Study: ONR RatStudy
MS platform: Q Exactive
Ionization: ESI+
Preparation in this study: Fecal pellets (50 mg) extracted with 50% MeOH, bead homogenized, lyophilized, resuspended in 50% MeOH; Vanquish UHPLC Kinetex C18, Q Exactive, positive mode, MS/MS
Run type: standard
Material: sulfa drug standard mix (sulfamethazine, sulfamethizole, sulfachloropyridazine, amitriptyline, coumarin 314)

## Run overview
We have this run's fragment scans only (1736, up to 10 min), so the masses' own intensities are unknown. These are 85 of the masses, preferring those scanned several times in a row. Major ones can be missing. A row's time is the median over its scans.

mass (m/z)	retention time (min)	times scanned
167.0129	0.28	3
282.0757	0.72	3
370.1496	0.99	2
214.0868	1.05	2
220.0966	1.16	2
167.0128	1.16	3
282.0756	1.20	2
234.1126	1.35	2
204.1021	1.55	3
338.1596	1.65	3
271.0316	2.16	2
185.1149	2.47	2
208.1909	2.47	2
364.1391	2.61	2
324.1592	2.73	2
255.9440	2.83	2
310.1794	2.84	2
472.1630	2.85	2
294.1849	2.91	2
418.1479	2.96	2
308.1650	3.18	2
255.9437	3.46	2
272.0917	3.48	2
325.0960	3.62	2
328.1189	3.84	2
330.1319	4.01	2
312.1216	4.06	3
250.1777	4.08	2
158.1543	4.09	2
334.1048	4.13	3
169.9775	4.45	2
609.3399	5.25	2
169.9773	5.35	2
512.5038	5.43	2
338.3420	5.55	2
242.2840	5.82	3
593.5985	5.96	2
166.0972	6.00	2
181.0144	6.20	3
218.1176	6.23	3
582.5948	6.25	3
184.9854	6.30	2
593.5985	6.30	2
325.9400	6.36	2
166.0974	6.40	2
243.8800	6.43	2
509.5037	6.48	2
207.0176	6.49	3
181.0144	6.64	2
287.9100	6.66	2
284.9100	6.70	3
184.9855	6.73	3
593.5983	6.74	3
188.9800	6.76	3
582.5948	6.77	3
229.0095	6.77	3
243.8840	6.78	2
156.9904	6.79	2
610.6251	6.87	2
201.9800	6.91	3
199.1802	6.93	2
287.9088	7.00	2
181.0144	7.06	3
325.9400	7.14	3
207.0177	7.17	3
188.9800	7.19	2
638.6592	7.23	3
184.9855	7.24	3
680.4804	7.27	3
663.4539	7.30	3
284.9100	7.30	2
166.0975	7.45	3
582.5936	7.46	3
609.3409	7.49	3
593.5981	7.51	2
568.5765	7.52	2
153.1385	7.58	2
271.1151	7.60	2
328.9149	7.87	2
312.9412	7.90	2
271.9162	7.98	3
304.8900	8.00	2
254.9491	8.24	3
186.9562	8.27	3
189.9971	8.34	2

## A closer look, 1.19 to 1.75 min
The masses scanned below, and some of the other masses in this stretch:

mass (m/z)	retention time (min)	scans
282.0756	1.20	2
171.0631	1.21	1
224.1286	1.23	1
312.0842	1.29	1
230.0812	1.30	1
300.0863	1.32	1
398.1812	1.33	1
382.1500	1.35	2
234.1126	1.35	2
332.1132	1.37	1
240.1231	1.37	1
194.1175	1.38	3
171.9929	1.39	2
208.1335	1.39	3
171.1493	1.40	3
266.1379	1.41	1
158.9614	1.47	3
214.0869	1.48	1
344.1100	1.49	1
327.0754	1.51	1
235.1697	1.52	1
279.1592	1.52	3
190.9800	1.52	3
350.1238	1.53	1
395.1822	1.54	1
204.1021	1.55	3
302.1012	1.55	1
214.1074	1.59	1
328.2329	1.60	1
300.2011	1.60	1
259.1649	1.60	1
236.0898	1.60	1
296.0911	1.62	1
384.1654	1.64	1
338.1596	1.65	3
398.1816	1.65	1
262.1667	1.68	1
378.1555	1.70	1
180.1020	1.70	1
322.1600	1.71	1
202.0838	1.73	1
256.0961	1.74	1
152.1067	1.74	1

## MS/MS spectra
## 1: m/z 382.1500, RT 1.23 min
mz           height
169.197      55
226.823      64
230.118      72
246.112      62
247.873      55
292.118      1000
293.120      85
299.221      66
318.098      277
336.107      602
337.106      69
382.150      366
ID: Ion formula probably C18H24NO8+.
Peak assignments:
230.118: C14H16NO2+ loss of C4H8O6
246.112: C14H16NO3+ loss of C4H8O5
292.118: C15H18NO5+ loss of C3H6O3
318.098: C16H16NO6+
336.107: C16H18NO7+ loss of C2H6O
382.150: C18H24NO8+ (precursor)

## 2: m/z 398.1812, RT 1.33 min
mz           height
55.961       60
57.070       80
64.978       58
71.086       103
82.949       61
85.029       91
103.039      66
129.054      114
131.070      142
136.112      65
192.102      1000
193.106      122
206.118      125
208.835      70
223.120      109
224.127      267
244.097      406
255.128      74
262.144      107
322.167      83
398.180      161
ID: Ion formula probably C19H28NO8+. A better scan would help confirm this.
Peak assignments:
57.070: C4H9+
71.086: C5H11+
85.029: C4H5O2+
103.039: C4H7O3+
129.054: C6H9O3+
131.070: C6H11O3+
136.112: C9H14N+
192.102: C11H14NO2+
206.118: C12H16NO2+ loss of C7H12O6
223.120: C12H17NO3+•
224.127: C12H18NO3+ loss of C7H10O5
262.144: C15H20NO3+ loss of C4H8O5
322.167: C17H24NO5+ loss of C2H4O3
398.180: C19H28NO8+ (precursor)

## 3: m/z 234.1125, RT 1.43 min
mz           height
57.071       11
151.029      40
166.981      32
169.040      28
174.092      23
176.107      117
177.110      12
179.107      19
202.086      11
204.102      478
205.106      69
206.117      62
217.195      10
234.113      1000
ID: Likely formula C13H15NO3 ([M+H]+, ion C13H16NO3+).
Peak assignments:
174.092: C11H12NO+ loss of C2H4O2
176.107: C11H14NO+ loss of C2H2O2
204.102: C12H14NO2+ loss of CH2O
206.117: C12H16NO2+ loss of CO
234.113: C13H16NO3+ (precursor)

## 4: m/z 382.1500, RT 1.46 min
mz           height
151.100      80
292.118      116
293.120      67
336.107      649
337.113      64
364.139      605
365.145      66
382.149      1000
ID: Likely formula C18H23NO8 ([M+H]+, ion C18H24NO8+).
Peak assignments:
151.100: C9H13NO+•
292.118: C15H18NO5+ loss of C3H6O3
336.107: C16H18NO7+ loss of C2H6O
364.139: C18H22NO7+ loss of H2O
382.149: C18H24NO8+ (precursor)

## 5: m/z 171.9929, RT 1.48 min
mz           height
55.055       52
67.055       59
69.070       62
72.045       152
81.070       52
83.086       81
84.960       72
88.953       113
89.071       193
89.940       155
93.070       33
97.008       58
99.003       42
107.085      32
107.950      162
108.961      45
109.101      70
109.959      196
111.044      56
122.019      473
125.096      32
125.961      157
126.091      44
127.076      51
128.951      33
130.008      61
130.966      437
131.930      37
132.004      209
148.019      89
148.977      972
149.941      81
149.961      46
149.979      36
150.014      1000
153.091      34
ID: Likely inorganic or metal-containing ion.

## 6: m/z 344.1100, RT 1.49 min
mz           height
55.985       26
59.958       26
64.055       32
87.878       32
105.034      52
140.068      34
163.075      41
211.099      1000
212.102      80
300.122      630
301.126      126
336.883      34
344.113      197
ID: Ranked ion formulas (unconfirmed): C16H19NNaO6+, score 0.18.

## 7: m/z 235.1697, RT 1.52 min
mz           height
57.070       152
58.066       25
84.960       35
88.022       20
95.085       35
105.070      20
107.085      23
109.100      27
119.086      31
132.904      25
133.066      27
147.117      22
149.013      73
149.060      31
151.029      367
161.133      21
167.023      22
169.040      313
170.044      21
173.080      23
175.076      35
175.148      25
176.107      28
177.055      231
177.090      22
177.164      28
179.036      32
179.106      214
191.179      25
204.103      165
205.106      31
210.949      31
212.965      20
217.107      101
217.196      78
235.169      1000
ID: Likely formula C15H22O2 ([M+H]+, ion C15H23O2+).

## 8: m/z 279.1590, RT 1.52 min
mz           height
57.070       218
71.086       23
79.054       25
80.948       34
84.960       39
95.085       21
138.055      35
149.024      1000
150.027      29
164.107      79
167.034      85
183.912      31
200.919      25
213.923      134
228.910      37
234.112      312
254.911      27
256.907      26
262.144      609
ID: Likely formula C16H22O4 ([M+H]+, ion C16H23O4+). Likely class: Benzene and substituted derivatives.
Peak assignments:
57.070: C4H9+
149.024: C8H5O3+ loss of C8H18O
167.034: C8H7O4+ loss of C8H16
Structure candidates for C16H22O4 [M+H]+, most likely first:
Diisobutyl phthalate, CC(C)COC(=O)c1ccccc1C(=O)OCC(C)C 0.25
Octyl hydrogen phthalate, CCCCCCCCOC(=O)c1ccccc1C(=O)O 0.13
MEHP, CCCCC(CC)COC(=O)c1ccccc1C(=O)O 0.08
Dibutyl phthalate, CCCCOC(=O)c1ccccc1C(=O)OCCCC 0.07
something else 0.47

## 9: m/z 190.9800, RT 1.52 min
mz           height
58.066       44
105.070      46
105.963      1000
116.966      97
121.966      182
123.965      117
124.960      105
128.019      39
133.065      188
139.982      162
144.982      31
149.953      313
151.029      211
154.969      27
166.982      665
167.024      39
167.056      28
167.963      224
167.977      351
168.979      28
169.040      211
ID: Likely inorganic or metal-containing ion.

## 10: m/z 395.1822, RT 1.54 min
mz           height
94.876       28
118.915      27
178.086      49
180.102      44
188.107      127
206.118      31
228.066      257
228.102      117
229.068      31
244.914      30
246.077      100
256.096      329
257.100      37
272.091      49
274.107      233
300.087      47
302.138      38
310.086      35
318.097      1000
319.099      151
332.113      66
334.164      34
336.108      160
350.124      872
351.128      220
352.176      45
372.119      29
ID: Losses from the precursor: C2H7N to 350.124, C3H9N to 336.108.

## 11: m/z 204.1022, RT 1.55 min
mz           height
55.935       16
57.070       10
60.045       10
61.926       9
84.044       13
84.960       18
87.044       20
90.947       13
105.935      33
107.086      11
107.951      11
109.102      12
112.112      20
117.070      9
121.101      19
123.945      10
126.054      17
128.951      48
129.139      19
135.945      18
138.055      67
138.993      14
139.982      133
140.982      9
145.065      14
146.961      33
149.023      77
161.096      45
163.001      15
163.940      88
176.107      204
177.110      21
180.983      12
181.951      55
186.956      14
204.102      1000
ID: Ion formula probably C12H14NO2+.

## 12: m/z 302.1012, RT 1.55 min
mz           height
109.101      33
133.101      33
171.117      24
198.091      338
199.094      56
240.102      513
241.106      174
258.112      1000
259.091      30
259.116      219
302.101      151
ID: Losses from the precursor: CO2 to 258.112. Ranked ion formulas (unconfirmed): C16H16NO5+, score 0.38.

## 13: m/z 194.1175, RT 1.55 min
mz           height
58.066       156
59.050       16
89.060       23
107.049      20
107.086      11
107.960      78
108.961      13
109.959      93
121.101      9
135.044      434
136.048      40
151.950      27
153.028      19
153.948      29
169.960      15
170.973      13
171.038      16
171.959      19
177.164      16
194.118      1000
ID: Likely formula C11H15NO2 ([M+H]+, ion C11H16NO2+). Likely class: Benzene and substituted derivatives.
Peak assignments:
58.066: C3H8N+ loss of C8H8O2
107.049: C7H7O+ loss of C4H9NO
135.044: C8H7O2+ loss of C3H9N
194.118: C11H16NO2+ (precursor)

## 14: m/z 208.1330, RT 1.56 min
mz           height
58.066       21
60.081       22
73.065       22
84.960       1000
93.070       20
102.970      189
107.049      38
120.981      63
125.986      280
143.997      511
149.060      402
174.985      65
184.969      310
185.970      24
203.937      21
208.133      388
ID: Ion formula probably C12H18NO2+. Some main peaks are unassigned, so the spectrum may be mixed.

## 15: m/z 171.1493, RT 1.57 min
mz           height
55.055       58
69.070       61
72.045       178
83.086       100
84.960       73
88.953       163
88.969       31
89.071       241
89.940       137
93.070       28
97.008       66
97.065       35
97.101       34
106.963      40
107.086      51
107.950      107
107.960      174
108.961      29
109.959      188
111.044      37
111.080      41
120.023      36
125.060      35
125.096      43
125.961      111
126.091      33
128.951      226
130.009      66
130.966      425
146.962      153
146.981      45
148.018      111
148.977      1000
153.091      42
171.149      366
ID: Ion formula probably C9H19N2O+. Some main peaks are unassigned, so the spectrum may be mixed.

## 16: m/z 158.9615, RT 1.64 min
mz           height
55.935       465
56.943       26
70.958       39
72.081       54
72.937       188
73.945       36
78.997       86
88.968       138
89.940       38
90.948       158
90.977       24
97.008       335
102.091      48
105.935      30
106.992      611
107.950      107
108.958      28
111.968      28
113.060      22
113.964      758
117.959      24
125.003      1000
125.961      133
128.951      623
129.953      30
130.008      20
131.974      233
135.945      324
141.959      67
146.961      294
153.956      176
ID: Likely salt cluster ion.

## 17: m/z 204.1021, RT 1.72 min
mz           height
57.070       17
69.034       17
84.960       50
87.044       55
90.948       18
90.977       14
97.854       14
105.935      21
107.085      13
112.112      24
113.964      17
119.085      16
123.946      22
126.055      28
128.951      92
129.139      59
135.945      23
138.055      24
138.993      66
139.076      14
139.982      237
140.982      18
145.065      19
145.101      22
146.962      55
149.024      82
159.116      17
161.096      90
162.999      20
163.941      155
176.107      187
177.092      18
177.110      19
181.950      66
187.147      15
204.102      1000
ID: Ion formula probably C12H14NO2+.

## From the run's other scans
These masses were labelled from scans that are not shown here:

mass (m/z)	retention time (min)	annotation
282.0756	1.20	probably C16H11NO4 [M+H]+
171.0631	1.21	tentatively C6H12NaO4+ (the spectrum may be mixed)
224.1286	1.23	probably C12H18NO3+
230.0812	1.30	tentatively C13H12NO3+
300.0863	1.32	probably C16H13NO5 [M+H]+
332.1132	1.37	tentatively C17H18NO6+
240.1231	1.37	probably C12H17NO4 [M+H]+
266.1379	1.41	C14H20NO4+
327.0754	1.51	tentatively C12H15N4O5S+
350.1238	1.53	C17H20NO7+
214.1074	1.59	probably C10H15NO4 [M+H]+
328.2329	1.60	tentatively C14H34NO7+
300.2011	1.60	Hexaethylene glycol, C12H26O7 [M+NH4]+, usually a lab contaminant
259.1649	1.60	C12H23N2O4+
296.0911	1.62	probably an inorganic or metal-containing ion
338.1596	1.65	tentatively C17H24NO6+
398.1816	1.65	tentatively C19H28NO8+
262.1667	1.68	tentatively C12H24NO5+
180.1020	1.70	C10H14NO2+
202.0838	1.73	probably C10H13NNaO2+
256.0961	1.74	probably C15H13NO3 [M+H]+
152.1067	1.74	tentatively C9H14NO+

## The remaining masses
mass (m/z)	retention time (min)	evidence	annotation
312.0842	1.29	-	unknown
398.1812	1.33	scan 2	tentatively C19H28NO8+
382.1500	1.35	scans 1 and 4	probably C18H23NO8 [M+H]+
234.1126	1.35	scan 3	probably C13H15NO3 [M+H]+
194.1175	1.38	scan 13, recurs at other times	probably C11H15NO2 [M+H]+ (perhaps background, or a peak's tail)
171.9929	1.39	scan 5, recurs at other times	probably an inorganic or metal-containing ion (perhaps background, or a peak's tail)
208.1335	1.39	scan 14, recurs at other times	tentatively C12H18NO2+ (the spectrum may be mixed) (perhaps background, or a peak's tail)
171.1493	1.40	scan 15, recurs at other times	tentatively C9H19N2O+ (the spectrum may be mixed) (perhaps background, or a peak's tail)
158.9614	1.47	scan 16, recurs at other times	probably a salt cluster ion (perhaps background, or a peak's tail)
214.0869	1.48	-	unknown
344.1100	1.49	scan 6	unknown
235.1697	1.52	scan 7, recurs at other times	probably C15H22O2 [M+H]+ (perhaps background, or a peak's tail)
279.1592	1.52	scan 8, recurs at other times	probably C16H22O4 [M+H]+ (perhaps background, or a peak's tail)
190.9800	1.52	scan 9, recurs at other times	probably an inorganic or metal-containing ion (perhaps background, or a peak's tail)
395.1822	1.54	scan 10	unknown
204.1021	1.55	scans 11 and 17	tentatively C12H14NO2+
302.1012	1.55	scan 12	unknown
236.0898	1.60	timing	probably [M+Na]+ of the molecule that gives 214.1074 (C10H15NO4)
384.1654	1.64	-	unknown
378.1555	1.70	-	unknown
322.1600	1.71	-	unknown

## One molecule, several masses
- At 1.59 min, 2 masses probably come from one molecule, C10H15NO4: 214.1074 [M+H]+ and 236.0898 [M+Na]+.